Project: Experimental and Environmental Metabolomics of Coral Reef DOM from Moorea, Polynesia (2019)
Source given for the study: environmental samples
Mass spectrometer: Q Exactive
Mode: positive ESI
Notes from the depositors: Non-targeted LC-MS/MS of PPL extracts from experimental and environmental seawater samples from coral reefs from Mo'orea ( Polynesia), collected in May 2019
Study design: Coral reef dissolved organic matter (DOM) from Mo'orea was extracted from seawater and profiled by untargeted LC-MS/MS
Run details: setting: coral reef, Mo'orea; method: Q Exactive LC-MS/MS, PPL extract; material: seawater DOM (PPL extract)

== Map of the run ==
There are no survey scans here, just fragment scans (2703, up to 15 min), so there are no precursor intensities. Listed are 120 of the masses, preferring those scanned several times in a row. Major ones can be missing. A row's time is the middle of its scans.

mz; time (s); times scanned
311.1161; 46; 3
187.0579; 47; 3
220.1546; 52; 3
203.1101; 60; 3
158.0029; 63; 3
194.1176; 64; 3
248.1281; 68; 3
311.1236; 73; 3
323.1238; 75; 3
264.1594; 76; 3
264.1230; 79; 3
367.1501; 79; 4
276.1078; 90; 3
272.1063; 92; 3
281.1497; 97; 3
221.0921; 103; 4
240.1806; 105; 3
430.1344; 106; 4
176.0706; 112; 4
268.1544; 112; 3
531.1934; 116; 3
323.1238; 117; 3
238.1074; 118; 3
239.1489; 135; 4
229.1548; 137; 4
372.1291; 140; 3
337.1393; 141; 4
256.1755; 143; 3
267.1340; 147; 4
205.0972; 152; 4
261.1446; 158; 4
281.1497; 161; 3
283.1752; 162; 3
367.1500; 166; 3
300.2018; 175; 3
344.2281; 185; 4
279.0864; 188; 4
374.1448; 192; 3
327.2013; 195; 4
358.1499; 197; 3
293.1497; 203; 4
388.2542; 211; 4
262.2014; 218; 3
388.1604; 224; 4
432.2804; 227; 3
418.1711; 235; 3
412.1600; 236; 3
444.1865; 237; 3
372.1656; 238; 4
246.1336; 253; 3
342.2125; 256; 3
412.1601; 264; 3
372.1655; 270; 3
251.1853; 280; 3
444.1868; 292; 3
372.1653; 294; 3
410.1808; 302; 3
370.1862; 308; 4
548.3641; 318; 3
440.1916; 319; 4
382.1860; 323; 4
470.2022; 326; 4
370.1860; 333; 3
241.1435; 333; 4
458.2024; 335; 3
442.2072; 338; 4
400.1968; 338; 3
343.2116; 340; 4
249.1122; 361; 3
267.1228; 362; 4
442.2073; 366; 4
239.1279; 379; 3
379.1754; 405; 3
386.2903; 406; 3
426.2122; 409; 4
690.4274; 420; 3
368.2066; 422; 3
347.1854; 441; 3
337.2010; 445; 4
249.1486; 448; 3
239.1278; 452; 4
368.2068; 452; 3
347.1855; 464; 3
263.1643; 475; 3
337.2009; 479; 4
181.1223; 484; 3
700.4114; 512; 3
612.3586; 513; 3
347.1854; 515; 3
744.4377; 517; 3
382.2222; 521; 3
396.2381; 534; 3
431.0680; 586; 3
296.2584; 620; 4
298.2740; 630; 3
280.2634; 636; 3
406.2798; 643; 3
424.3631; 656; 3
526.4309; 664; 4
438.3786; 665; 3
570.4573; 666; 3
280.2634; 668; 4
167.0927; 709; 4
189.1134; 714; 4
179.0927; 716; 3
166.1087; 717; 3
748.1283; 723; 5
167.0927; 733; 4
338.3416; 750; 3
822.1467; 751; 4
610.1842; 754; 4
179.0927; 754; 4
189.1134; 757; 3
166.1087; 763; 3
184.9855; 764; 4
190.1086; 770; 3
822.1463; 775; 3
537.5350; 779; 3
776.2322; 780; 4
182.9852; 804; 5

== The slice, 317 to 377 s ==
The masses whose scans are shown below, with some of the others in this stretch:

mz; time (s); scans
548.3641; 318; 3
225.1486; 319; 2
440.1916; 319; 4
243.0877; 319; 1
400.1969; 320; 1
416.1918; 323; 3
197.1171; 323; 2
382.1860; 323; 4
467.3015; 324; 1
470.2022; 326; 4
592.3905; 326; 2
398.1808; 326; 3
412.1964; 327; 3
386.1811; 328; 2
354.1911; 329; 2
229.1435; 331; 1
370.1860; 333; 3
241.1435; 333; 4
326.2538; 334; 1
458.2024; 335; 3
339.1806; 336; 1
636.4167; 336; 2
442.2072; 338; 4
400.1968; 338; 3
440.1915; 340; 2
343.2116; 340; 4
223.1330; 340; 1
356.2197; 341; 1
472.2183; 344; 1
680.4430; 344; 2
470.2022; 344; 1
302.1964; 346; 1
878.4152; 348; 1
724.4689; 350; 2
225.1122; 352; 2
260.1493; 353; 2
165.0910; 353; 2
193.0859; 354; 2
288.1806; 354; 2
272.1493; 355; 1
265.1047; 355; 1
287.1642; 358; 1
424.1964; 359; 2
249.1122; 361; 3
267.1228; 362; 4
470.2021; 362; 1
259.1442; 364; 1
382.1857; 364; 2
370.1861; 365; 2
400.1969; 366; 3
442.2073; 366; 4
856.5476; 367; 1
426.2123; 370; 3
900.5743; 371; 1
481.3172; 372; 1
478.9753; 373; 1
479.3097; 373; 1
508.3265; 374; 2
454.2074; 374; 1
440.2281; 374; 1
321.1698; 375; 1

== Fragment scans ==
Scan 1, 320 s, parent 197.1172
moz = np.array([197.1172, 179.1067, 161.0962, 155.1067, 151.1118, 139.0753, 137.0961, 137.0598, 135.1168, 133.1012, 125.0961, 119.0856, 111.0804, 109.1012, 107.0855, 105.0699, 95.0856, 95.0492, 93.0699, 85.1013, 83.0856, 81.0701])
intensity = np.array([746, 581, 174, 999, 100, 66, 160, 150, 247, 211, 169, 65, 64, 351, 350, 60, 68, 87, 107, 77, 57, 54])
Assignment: Tentatively Loliolide, CC1(C)CC(O)CC2(C)OC(=O)C=C12 (C11H16O3, [M+H]+). Estimated probability 0.54.
Peak assignments: 197.1172 C11H17O3+ (precursor) | 179.1067 C11H15O2+ (loss of H2O) | 161.0962 C11H13O+ (loss of 2 H2O) | 155.1067 C9H15O2+ (loss of C2H2O) | 151.1118 C10H15O+ (loss of CH2O2) | 139.0753 C8H11O2+ (loss of C3H6O) | 137.0961 C9H13O+ (loss of C2H4O2) | 137.0598 C8H9O2+ (loss of C3H8O) | 135.1168 C10H15+ (loss of CH2O3) | 133.1012 C10H13+ (loss of CH2O2 + H2O) | 125.0961 C8H13O+ (loss of C3H4O2) | 119.0856 C9H11+ (loss of C2H6O3) | 111.0804 C7H11O+ (loss of C4H6O2) | 109.1012 C8H13+ (loss of C3H4O3) | 107.0855 C8H11+ (loss of C3H6O3) | 105.0699 C8H9+ (loss of C3H8O3) | 95.0856 C7H11+ (loss of C4H6O3) | 95.0492 C6H7O+ (loss of C5H10O2) | 93.0699 C7H9+ (loss of C4H8O3) | 85.1013 C6H13+ (loss of C5H4O3) | 83.0856 C6H11+ (loss of C5H6O3) | 81.0701 C6H9+ (loss of C5H8O3)
Chance of each structure for C11H16O3 [M+H]+: Loliolide, CC1(C)CC(O)CC2(C)OC(=O)C=C12 (0.54) | 2-acetyl-4,4,6-trimethylcyclohexane-1,3-dione, CC(=O)C1C(=O)C(C)CC(C)(C)C1=O (0.03) | none of these (0.43)

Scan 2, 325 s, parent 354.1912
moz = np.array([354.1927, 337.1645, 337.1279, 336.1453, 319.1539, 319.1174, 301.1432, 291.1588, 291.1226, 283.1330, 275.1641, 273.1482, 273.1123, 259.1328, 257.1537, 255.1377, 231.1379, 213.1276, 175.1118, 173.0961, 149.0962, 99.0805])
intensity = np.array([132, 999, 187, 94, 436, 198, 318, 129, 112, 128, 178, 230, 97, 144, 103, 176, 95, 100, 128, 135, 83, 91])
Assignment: Likely formula C18H24O6 ([M+NH4]+, ion C18H28NO6+). Estimated probability 0.96.
Peak assignments: 354.1927 C18H28NO6+ (precursor) | 337.1645 C18H25O6+ (loss of NH3) | 319.1539 C18H23O5+ (loss of H2O + NH3) | 301.1432 C18H21O4+ (loss of 2 H2O + NH3) | 291.1588 C17H23O4+ (loss of CH5NO2) | 291.1226 C16H19O5+ | 283.1330 C18H19O3+ | 275.1641 C17H23O3+ (loss of CH5NO3) | 273.1482 C17H21O3+ | 273.1123 C16H17O4+ | 259.1328 C16H19O3+ | 257.1537 C17H21O2+ | 255.1377 C17H19O2+ | 231.1379 C15H19O2+ (loss of C3H9NO4) | 213.1276 C15H17O+ | 175.1118 C12H15O+ (loss of C6H13NO5) | 173.0961 C12H13O+ (loss of C6H15NO5) | 149.0962 C10H13O+ | 99.0805 C6H11O+

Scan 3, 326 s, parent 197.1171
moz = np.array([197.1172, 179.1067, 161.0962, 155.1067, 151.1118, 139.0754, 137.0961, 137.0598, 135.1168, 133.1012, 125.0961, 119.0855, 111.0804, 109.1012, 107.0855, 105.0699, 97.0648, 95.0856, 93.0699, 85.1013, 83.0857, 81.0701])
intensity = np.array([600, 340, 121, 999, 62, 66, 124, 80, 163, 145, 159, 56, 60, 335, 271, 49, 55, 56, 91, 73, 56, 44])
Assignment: Composition C11H17O3+; not identified further. Estimated probability 1.00.
Peak assignments: 197.1172 C11H17O3+ (precursor) | 179.1067 C11H15O2+ (loss of H2O) | 161.0962 C11H13O+ (loss of 2 H2O) | 155.1067 C9H15O2+ (loss of C2H2O) | 151.1118 C10H15O+ (loss of CH2O2) | 139.0754 C8H11O2+ (loss of C3H6O) | 137.0961 C9H13O+ (loss of C2H4O2) | 137.0598 C8H9O2+ (loss of C3H8O) | 135.1168 C10H15+ (loss of CH2O3) | 133.1012 C10H13+ (loss of CH2O2 + H2O) | 125.0961 C8H13O+ (loss of C3H4O2) | 119.0855 C9H11+ (loss of C2H6O3) | 111.0804 C7H11O+ (loss of C4H6O2) | 109.1012 C8H13+ (loss of C3H4O3) | 107.0855 C8H11+ (loss of C3H6O3) | 105.0699 C8H9+ (loss of C3H8O3) | 97.0648 C6H9O+ (loss of C5H8O2) | 95.0856 C7H11+ (loss of C4H6O3) | 93.0699 C7H9+ (loss of C4H8O3) | 85.1013 C6H13+ (loss of C5H4O3) | 83.0857 C6H11+ (loss of C5H6O3) | 81.0701 C6H9+ (loss of C5H8O3)

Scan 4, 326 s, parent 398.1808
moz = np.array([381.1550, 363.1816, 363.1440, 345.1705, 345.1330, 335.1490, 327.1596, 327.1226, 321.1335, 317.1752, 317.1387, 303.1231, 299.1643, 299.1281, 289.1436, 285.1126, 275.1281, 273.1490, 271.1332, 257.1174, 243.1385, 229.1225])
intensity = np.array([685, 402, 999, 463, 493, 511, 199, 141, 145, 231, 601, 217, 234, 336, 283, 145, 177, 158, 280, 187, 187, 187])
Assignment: Likely formula C19H24O8 ([M+NH4]+, ion C19H28NO8+). Estimated probability 0.98.
Peak assignments: 381.1550 C19H25O8+ (loss of NH3) | 363.1440 C19H23O7+ (loss of H2O + NH3) | 345.1330 C19H21O6+ (loss of 2 H2O + NH3) | 335.1490 C18H23O6+ (loss of CH5NO2) | 327.1226 C19H19O5+ | 321.1335 C17H21O6+ (loss of C2H7NO2) | 317.1387 C18H21O5+ | 303.1231 C17H19O5+ | 299.1281 C18H19O4+ | 289.1436 C17H21O4+ (loss of C2H7NO4) | 285.1126 C17H17O4+ | 275.1281 C16H19O4+ (loss of C3H9NO4) | 273.1490 C17H21O3+ (loss of C2H7NO5) | 271.1332 C17H19O3+ | 257.1174 C16H17O3+ | 243.1385 C16H19O2+ (loss of C3H9NO6) | 229.1225 C15H17O2+ (loss of C4H11NO6)

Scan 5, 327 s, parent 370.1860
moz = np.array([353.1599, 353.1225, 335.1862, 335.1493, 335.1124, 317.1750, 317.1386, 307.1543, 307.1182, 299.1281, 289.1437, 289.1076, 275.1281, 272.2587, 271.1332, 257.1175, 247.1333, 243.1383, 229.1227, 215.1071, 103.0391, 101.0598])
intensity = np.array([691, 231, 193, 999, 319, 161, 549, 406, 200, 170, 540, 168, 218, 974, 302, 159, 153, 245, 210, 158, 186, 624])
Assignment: Likely formula C18H24O7 ([M+NH4]+, ion C18H28NO7+). Estimated probability 0.99.
Peak assignments: 353.1599 C18H25O7+ (loss of NH3) | 335.1493 C18H23O6+ (loss of H2O + NH3) | 317.1386 C18H21O5+ (loss of 2 H2O + NH3) | 307.1543 C17H23O5+ (loss of CH5NO2) | 307.1182 C16H19O6+ | 299.1281 C18H19O4+ | 289.1437 C17H21O4+ | 289.1076 C16H17O5+ | 275.1281 C16H19O4+ | 271.1332 C17H19O3+ | 257.1175 C16H17O3+ | 247.1333 C15H19O3+ (loss of C3H9NO4) | 243.1383 C16H19O2+ | 229.1227 C15H17O2+ | 103.0391 C4H7O3+ | 101.0598 C5H9O2+

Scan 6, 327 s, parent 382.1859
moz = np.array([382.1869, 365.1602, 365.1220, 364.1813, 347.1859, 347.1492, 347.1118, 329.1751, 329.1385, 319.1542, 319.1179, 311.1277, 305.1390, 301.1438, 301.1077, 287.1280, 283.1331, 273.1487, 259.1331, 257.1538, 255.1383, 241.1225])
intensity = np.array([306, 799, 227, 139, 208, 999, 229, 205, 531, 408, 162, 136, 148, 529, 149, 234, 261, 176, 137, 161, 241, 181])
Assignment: Likely formula C19H24O7 ([M+NH4]+, ion C19H28NO7+). Estimated probability 0.98.
Peak assignments: 382.1869 C19H28NO7+ (precursor) | 365.1602 C19H25O7+ (loss of NH3) | 347.1492 C19H23O6+ (loss of H2O + NH3) | 329.1385 C19H21O5+ (loss of 2 H2O + NH3) | 319.1542 C18H23O5+ (loss of CH5NO2) | 319.1179 C17H19O6+ | 311.1277 C19H19O4+ | 305.1390 C17H21O5+ (loss of C2H7NO2) | 301.1438 C18H21O4+ | 301.1077 C17H17O5+ | 287.1280 C17H19O4+ | 283.1331 C18H19O3+ | 273.1487 C17H21O3+ (loss of C2H7NO4) | 259.1331 C16H19O3+ (loss of C3H9NO4) | 257.1538 C17H21O2+ (loss of C2H7NO5) | 255.1383 C17H19O2+ | 241.1225 C16H17O2+

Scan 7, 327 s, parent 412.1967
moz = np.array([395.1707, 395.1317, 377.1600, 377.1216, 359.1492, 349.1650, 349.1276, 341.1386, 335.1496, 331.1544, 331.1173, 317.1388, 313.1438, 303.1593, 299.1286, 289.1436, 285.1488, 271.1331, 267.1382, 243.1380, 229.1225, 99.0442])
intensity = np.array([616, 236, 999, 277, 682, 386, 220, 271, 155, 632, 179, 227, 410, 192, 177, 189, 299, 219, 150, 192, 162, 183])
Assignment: Likely formula C20H26O8 ([M+NH4]+, ion C20H30NO8+). Estimated probability 0.97.
Peak assignments: 395.1707 C20H27O8+ (loss of NH3) | 377.1600 C20H25O7+ (loss of H2O + NH3) | 359.1492 C20H23O6+ (loss of 2 H2O + NH3) | 349.1650 C19H25O6+ (loss of CH5NO2) | 349.1276 C18H21O7+ | 341.1386 C20H21O5+ | 335.1496 C18H23O6+ (loss of C2H7NO2) | 331.1544 C19H23O5+ | 331.1173 C18H19O6+ | 317.1388 C18H21O5+ | 313.1438 C19H21O4+ | 303.1593 C18H23O4+ (loss of C2H7NO4) | 299.1286 C18H19O4+ | 289.1436 C17H21O4+ (loss of C3H9NO4) | 285.1488 C18H21O3+ | 271.1331 C17H19O3+ | 267.1382 C18H19O2+ | 243.1380 C16H19O2+ (loss of C4H11NO6) | 229.1225 C15H17O2+ (loss of C5H13NO6) | 99.0442 C5H7O2+

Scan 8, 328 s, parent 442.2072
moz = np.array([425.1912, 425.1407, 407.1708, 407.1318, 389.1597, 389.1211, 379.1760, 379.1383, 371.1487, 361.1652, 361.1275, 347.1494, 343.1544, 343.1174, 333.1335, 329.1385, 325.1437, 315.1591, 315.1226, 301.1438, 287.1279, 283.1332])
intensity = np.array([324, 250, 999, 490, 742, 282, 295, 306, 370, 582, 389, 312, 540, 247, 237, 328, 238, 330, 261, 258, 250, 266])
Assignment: Likely formula C21H28O9 ([M+NH4]+, ion C21H32NO9+). Estimated probability 0.97.
Peak assignments: 407.1708 C21H27O8+ (loss of H2O + NH3) | 389.1597 C21H25O7+ (loss of 2 H2O + NH3) | 379.1760 C20H27O7+ (loss of CH5NO2) | 379.1383 C19H23O8+ | 371.1487 C21H23O6+ | 361.1652 C20H25O6+ | 361.1275 C19H21O7+ | 347.1494 C19H23O6+ | 343.1544 C20H23O5+ | 343.1174 C19H19O6+ | 333.1335 C18H21O6+ | 329.1385 C19H21O5+ | 325.1437 C20H21O4+ | 315.1591 C19H23O4+ | 315.1226 C18H19O5+ | 301.1438 C18H21O4+ | 283.1332 C18H19O3+

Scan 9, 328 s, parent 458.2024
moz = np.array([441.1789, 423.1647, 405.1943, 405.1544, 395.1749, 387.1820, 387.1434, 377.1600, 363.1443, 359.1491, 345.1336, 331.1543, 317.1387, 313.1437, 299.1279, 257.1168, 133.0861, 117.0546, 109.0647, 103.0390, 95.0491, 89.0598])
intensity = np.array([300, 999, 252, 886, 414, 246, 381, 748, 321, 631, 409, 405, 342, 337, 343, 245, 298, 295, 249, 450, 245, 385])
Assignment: Composition C21H32NO10+; not identified further. Estimated probability 1.00.
Peak assignments: 423.1647 C21H27O9+ (loss of H2O + NH3) | 405.1544 C21H25O8+ (loss of 2 H2O + NH3) | 387.1434 C21H23O7+ | 377.1600 C20H25O7+ | 363.1443 C19H23O7+ | 359.1491 C20H23O6+ | 345.1336 C19H21O6+ | 331.1543 C19H23O5+ | 317.1387 C18H21O5+ | 313.1437 C19H21O4+ | 299.1279 C18H19O4+ | 133.0861 C6H13O3+ | 117.0546 C5H9O3+ | 109.0647 C7H9O+ | 103.0390 C4H7O3+ | 95.0491 C6H7O+ | 89.0598 C4H9O2+

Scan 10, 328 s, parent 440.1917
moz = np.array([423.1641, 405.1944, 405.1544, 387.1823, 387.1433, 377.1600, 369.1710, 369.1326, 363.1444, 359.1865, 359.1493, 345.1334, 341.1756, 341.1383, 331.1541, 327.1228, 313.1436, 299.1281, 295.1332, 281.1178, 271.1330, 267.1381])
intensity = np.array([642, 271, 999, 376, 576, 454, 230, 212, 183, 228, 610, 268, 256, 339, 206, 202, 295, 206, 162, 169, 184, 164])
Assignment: Likely formula C21H26O9 ([M+NH4]+, ion C21H30NO9+). Estimated probability 0.98.
Peak assignments: 423.1641 C21H27O9+ (loss of NH3) | 405.1544 C21H25O8+ (loss of H2O + NH3) | 387.1433 C21H23O7+ (loss of 2 H2O + NH3) | 377.1600 C20H25O7+ (loss of CH5NO2) | 369.1326 C21H21O6+ | 363.1444 C19H23O7+ (loss of C2H7NO2) | 359.1493 C20H23O6+ | 345.1334 C19H21O6+ | 341.1383 C20H21O5+ | 331.1541 C19H23O5+ (loss of C2H7NO4) | 327.1228 C19H19O5+ | 313.1436 C19H21O4+ | 299.1281 C18H19O4+ | 295.1332 C19H19O3+ | 281.1178 C18H17O3+ | 271.1330 C17H19O3+ (loss of C4H11NO6) | 267.1381 C18H19O2+

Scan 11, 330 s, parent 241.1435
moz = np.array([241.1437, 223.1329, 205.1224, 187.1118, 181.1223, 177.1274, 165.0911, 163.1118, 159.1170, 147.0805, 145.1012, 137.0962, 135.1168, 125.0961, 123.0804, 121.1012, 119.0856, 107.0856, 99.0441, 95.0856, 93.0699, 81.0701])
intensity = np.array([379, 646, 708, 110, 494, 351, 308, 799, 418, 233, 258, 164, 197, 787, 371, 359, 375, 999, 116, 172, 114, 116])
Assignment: Composition C13H21O4+; not identified further. Estimated probability 1.00.
Peak assignments: 241.1437 C13H21O4+ (precursor) | 223.1329 C13H19O3+ (loss of H2O) | 205.1224 C13H17O2+ (loss of 2 H2O) | 187.1118 C13H15O+ (loss of 3 H2O) | 181.1223 C11H17O2+ (loss of C2H4O2) | 177.1274 C12H17O+ (loss of CH2O2 + H2O) | 165.0911 C10H13O2+ (loss of C3H8O2) | 163.1118 C11H15O+ (loss of C2H6O3) | 159.1170 C12H15+ | 147.0805 C10H11O+ | 145.1012 C11H13+ | 137.0962 C9H13O+ (loss of C4H8O3) | 135.1168 C10H15+ (loss of C3H6O4) | 125.0961 C8H13O+ (loss of C5H8O3) | 123.0804 C8H11O+ (loss of C5H10O3) | 121.1012 C9H13+ (loss of C4H8O4) | 119.0856 C9H11+ (loss of C4H10O4) | 107.0856 C8H11+ (loss of C5H10O4) | 99.0441 C5H7O2+ (loss of C8H14O2) | 95.0856 C7H11+ (loss of C6H10O4) | 93.0699 C7H9+ (loss of C6H12O4) | 81.0701 C6H9+ (loss of C7H12O4)

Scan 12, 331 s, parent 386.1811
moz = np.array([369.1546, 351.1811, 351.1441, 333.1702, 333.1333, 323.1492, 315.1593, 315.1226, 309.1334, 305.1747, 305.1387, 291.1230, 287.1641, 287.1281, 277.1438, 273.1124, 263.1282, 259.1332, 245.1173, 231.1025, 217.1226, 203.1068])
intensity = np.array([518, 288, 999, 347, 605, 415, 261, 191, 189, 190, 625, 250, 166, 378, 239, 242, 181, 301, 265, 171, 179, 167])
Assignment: Likely formula C18H24O8 ([M+NH4]+, ion C18H28NO8+). Estimated probability 0.98.
Peak assignments: 369.1546 C18H25O8+ (loss of NH3) | 351.1441 C18H23O7+ (loss of H2O + NH3) | 333.1333 C18H21O6+ (loss of 2 H2O + NH3) | 323.1492 C17H23O6+ (loss of CH5NO2) | 315.1226 C18H19O5+ | 309.1334 C16H21O6+ (loss of C2H7NO2) | 305.1387 C17H21O5+ | 291.1230 C16H19O5+ | 287.1281 C17H19O4+ | 277.1438 C16H21O4+ (loss of C2H7NO4) | 273.1124 C16H17O4+ | 263.1282 C15H19O4+ (loss of C3H9NO4) | 259.1332 C16H19O3+ | 245.1173 C15H17O3+ | 217.1226 C14H17O2+ (loss of C4H11NO6) | 203.1068 C13H15O2+ (loss of C5H13NO6)

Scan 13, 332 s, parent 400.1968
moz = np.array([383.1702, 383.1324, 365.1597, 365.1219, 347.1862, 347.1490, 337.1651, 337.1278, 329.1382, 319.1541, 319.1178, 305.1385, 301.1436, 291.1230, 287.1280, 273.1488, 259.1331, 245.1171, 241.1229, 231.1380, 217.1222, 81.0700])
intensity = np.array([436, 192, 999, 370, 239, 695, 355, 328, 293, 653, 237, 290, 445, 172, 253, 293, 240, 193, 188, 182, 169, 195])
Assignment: Likely formula C19H26O8 ([M+NH4]+, ion C19H30NO8+). Estimated probability 0.95.
Peak assignments: 383.1702 C19H27O8+ (loss of NH3) | 365.1597 C19H25O7+ (loss of H2O + NH3) | 347.1490 C19H23O6+ (loss of 2 H2O + NH3) | 337.1651 C18H25O6+ (loss of CH5NO2) | 337.1278 C17H21O7+ | 329.1382 C19H21O5+ | 319.1541 C18H23O5+ | 319.1178 C17H19O6+ | 305.1385 C17H21O5+ | 301.1436 C18H21O4+ | 291.1230 C16H19O5+ | 287.1280 C17H19O4+ | 273.1488 C17H21O3+ | 259.1331 C16H19O3+ | 241.1229 C16H17O2+ | 231.1380 C15H19O2+ (loss of C4H11NO6) | 217.1222 C14H17O2+ (loss of C5H13NO6) | 81.0700 C6H9+

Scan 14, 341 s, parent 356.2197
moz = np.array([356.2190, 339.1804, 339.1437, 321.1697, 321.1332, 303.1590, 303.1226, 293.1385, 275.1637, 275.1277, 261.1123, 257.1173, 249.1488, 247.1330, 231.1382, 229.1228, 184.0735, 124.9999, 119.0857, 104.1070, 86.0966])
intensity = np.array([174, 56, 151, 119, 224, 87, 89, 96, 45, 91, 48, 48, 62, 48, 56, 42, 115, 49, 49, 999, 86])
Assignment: Probably not a sample metabolite as such: calcium adduct ion, CaC14H35N3O3Na+. Estimated probability 0.61.

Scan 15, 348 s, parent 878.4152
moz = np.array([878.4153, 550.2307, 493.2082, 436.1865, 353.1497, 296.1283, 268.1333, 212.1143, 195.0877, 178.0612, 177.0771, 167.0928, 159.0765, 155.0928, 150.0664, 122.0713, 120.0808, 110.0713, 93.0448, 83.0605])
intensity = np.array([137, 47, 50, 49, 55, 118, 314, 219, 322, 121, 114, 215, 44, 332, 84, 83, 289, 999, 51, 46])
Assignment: Low-mass fragments fit 167.0928 C7H11N4O+, 155.0928 C6H11N4O+, 122.0713 C6H8N3+, 120.0808 C8H10N+, 110.0713 C5H8N3+, 93.0448 C5H5N2+. Commonly read as 120.0808 (phenylalanine immonium), 110.0713 (histidine immonium), though other structures fit. No confident formula. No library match.

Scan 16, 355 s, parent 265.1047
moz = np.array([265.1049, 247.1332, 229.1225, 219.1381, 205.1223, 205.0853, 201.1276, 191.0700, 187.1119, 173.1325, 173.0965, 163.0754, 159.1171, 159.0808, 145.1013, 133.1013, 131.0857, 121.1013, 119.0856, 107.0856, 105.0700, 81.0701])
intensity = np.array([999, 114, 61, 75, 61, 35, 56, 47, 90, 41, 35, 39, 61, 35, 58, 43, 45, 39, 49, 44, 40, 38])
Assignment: Likely formula C12H18O5 ([M+Na]+, ion C12H18NaO5+). Estimated probability 0.87.
Peak assignments: 265.1049 C12H18NaO5+ (precursor) | 205.0853 C12H13O3+ | 191.0700 C11H11O3+ | 173.0965 C12H13O+ | 163.0754 C10H11O2+ | 159.0808 C11H11O+ | 145.1013 C11H13+ | 133.1013 C10H13+ (loss of C2H5NaO5) | 131.0857 C10H11+ | 121.1013 C9H13+ (loss of C3H5NaO5) | 119.0856 C9H11+ (loss of C3H7NaO5) | 107.0856 C8H11+ (loss of C4H7NaO5) | 105.0700 C8H9+ (loss of C4H9NaO5) | 81.0701 C6H9+ (loss of C6H9NaO5)

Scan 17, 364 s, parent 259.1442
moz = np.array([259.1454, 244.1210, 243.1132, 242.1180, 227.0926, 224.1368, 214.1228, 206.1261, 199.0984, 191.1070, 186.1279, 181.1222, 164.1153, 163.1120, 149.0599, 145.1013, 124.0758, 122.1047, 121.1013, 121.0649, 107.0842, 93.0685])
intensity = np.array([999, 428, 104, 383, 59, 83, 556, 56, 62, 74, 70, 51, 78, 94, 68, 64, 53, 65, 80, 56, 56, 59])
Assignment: Likely formula C15H18N2O2 ([M+H]+, ion C15H19N2O2+). Estimated probability 0.88.
Peak assignments: 259.1454 C15H19N2O2+ (precursor) | 244.1210 C14H16N2O2+• | 243.1132 C14H15N2O2+ (loss of CH4) | 242.1180 C15H16NO2+ (loss of NH3) | 214.1228 C14H16NO+ (loss of CH3NO) | 199.0984 C13H13NO+• | 191.1070 C12H15O2+ (loss of C3H4N2) | 186.1279 C13H16N+ (loss of C2H3NO2) | 181.1222 C11H17O2+ (loss of C4H2N2) | 163.1120 C11H15O+ (loss of C4H4N2O) | 149.0599 C9H9O2+ (loss of C6H10N2) | 145.1013 C11H13+ (loss of C4H6N2O2) | 124.0758 C7H10NO+ (loss of C8H9NO) | 121.1013 C9H13+ (loss of C6H6N2O2) | 121.0649 C8H9O+ (loss of C7H10N2O)

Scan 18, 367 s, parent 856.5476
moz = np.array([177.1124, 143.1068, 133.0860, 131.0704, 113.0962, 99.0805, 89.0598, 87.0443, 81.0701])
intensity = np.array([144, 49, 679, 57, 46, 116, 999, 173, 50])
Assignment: Ion formula probably C38H82NO19+. Estimated probability 0.66. Likely class: Organooxygen compounds.
Peak assignments: 177.1124 C8H17O4+ | 143.1068 C8H15O2+ | 133.0860 C6H13O3+ | 131.0704 C6H11O3+ | 113.0962 C7H13O+ | 99.0805 C6H11O+ | 89.0598 C4H9O2+ | 87.0443 C4H7O2+ | 81.0701 C6H9+
Chance of each structure for C38H78O19 [M+NH4]+: CCC(CO)(COCCOCCOCCOCCOCCOCCOCCOCCO)COCCOCCOCCOCCOCCOCCOCCOCCO (in silico) (0.08) | OCCOCCOCCOCCOCCOCCOCCOCCOCCCCOCCOCCOCCOCCOCCOCCOCCOCCOCCO (0.04) | none of these (0.88)

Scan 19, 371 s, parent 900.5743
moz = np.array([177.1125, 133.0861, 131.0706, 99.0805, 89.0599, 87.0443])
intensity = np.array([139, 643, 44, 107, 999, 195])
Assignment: Ion formula probably C40H86NO20+. Estimated probability 0.51.
Peak assignments: 177.1125 C8H17O4+ | 133.0861 C6H13O3+ | 131.0706 C6H11O3+ | 99.0805 C6H11O+ | 89.0599 C4H9O2+ | 87.0443 C4H7O2+

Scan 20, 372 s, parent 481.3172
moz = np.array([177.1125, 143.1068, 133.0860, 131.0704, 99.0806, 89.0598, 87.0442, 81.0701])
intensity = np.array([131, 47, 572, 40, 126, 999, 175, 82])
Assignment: Low-mass fragments fit 133.0860 C6H13O3+, 99.0806 C6H11O+, 89.0598 C4H9O2+, 87.0442 C4H7O2+, 81.0701 C6H9+. Commonly read as 133.0860 (polyethylene glycol unit), 89.0598 (polyethylene glycol unit), though other structures fit. Formula candidates: C27H45O7+ 0.28. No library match.

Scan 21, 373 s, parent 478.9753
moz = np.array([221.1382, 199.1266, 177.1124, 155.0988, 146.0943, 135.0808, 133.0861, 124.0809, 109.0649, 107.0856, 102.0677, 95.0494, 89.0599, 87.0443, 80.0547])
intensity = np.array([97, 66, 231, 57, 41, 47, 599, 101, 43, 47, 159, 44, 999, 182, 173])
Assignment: Low-mass fragments fit 133.0861 C6H13O3+, 89.0599 C4H9O2+, 87.0443 C4H7O2+. Commonly read as 133.0861 (polyethylene glycol unit), 89.0599 (polyethylene glycol unit), though other structures fit. No confident formula. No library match.

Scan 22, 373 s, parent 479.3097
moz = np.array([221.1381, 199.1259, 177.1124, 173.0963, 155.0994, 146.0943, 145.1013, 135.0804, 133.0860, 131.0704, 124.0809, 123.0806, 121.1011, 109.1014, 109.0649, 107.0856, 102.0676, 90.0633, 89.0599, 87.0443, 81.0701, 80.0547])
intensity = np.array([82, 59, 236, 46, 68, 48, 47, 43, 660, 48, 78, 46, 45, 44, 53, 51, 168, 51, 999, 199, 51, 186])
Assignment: Low-mass fragments fit 133.0860 C6H13O3+, 109.0649 C7H9O+, 107.0856 C8H11+, 89.0599 C4H9O2+, 87.0443 C4H7O2+, 81.0701 C6H9+. Commonly read as 133.0860 (polyethylene glycol unit), 89.0599 (polyethylene glycol unit), though other structures fit. No confident formula. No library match.

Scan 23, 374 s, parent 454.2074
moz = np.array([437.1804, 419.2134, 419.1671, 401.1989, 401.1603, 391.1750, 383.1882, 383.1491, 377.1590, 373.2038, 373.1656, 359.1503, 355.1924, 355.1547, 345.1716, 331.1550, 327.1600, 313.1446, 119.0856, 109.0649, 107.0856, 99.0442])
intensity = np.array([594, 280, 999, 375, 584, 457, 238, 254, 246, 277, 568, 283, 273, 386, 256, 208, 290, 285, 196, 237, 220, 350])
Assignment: Likely formula C22H28O9 ([M+NH4]+, ion C22H32NO9+). Estimated probability 0.97.
Peak assignments: 437.1804 C22H29O9+ (loss of NH3) | 401.1603 C22H25O7+ (loss of 2 H2O + NH3) | 391.1750 C21H27O7+ (loss of CH5NO2) | 383.1491 C22H23O6+ | 377.1590 C20H25O7+ (loss of C2H7NO2) | 373.1656 C21H25O6+ | 355.1547 C21H23O5+ | 331.1550 C19H23O5+ (loss of C3H9NO4) | 327.1600 C20H23O4+ | 119.0856 C9H11+ | 109.0649 C7H9O+ | 107.0856 C8H11+ | 99.0442 C5H7O2+

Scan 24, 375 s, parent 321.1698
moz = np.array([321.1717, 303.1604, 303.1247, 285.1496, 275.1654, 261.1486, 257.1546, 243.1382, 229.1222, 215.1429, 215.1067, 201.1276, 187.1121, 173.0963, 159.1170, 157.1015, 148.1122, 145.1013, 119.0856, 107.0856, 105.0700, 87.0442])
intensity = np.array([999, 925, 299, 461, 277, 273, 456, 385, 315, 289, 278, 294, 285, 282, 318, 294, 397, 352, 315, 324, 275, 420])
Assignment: Likely formula C18H24O5 ([M+H]+, ion C18H25O5+). Estimated probability 0.88.
Peak assignments: 321.1717 C18H25O5+ (precursor) | 285.1496 C18H21O3+ (loss of 2 H2O) | 261.1486 C16H21O3+ (loss of C2H4O2) | 257.1546 C17H21O2+ (loss of CH2O2 + H2O) | 243.1382 C16H19O2+ (loss of C2H6O3) | 229.1222 C15H17O2+ (loss of C3H8O3) | 215.1429 C15H19O+ (loss of C3H6O4) | 215.1067 C14H15O2+ (loss of C4H10O3) | 201.1276 C14H17O+ (loss of C4H8O4) | 187.1121 C13H15O+ (loss of C5H10O4) | 173.0963 C12H13O+ (loss of C6H12O4) | 159.1170 C12H15+ (loss of C6H10O5) | 157.1015 C12H13+ (loss of C6H12O5) | 145.1013 C11H13+ (loss of C7H12O5) | 119.0856 C9H11+ | 107.0856 C8H11+ | 105.0700 C8H9+ | 87.0442 C4H7O2+

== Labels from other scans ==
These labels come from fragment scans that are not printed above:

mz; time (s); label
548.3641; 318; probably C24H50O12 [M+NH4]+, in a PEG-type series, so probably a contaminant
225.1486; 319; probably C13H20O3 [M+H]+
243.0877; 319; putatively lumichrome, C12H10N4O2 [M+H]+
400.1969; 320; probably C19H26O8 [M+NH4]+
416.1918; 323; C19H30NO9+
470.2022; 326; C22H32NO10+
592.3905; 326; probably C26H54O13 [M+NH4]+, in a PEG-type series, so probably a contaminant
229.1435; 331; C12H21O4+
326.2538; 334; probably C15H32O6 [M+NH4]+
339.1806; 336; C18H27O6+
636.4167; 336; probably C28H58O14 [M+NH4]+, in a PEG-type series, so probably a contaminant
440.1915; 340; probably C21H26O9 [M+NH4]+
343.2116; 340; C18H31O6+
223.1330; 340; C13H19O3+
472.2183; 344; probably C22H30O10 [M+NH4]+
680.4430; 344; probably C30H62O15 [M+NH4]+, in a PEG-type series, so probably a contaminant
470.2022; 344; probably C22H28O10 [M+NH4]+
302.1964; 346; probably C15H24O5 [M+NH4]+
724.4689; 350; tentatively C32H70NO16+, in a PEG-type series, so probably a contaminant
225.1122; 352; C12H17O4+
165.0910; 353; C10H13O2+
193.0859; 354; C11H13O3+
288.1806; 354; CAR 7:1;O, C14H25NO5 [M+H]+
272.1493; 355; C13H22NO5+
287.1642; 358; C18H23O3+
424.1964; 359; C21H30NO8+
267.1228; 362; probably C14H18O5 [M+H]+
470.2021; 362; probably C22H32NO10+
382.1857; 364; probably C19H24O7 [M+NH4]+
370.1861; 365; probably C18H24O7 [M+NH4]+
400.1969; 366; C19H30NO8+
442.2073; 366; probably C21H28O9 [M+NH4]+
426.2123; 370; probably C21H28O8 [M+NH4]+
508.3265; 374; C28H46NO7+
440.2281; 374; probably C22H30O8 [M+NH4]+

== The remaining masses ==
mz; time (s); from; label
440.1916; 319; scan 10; probably C21H26O9 [M+NH4]+
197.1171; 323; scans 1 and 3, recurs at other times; tentatively Loliolide, C11H16O3 [M+H]+ (perhaps background, or a peak's tail)
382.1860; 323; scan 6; probably C19H24O7 [M+NH4]+
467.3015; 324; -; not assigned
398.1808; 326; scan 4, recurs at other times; probably C19H24O8 [M+NH4]+ (perhaps background, or a peak's tail)
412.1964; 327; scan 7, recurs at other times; probably C20H26O8 [M+NH4]+ (perhaps background, or a peak's tail)
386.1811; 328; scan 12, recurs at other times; probably C18H24O8 [M+NH4]+ (perhaps background, or a peak's tail)
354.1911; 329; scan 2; probably C18H24O6 [M+NH4]+
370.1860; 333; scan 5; probably C18H24O7 [M+NH4]+
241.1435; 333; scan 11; C13H21O4+
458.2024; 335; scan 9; C21H32NO10+
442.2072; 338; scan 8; probably C21H28O9 [M+NH4]+
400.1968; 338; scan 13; probably C19H26O8 [M+NH4]+
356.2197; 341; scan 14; probably a calcium adduct ion
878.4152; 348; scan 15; not assigned
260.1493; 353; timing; probably [M+NH4]+ of the molecule that gives 265.1047 (C12H18O5)
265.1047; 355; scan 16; probably C12H18O5 [M+Na]+
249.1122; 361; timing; probably [M+H-H2O]+ of the molecule that gives 267.1228 (C14H18O5)
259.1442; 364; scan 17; probably C15H18N2O2 [M+H]+
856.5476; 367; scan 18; tentatively C38H82NO19+, in a PEG-type series, so probably a contaminant
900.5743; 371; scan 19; tentatively C40H86NO20+, in a PEG-type series, so probably a contaminant
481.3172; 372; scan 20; not assigned
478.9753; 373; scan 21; not assigned
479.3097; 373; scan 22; not assigned
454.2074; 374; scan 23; probably C22H28O9 [M+NH4]+
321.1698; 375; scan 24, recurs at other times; probably C18H24O5 [M+H]+ (perhaps background, or a peak's tail)

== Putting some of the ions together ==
- At 355 s, 2 masses probably come from one molecule, C12H18O5: 265.1047 [M+Na]+ and 260.1493 [M+NH4]+.
- At 362 s, 2 masses probably come from one molecule, C14H18O5: 267.1228 [M+H]+ and 249.1122 [M+H-H2O]+.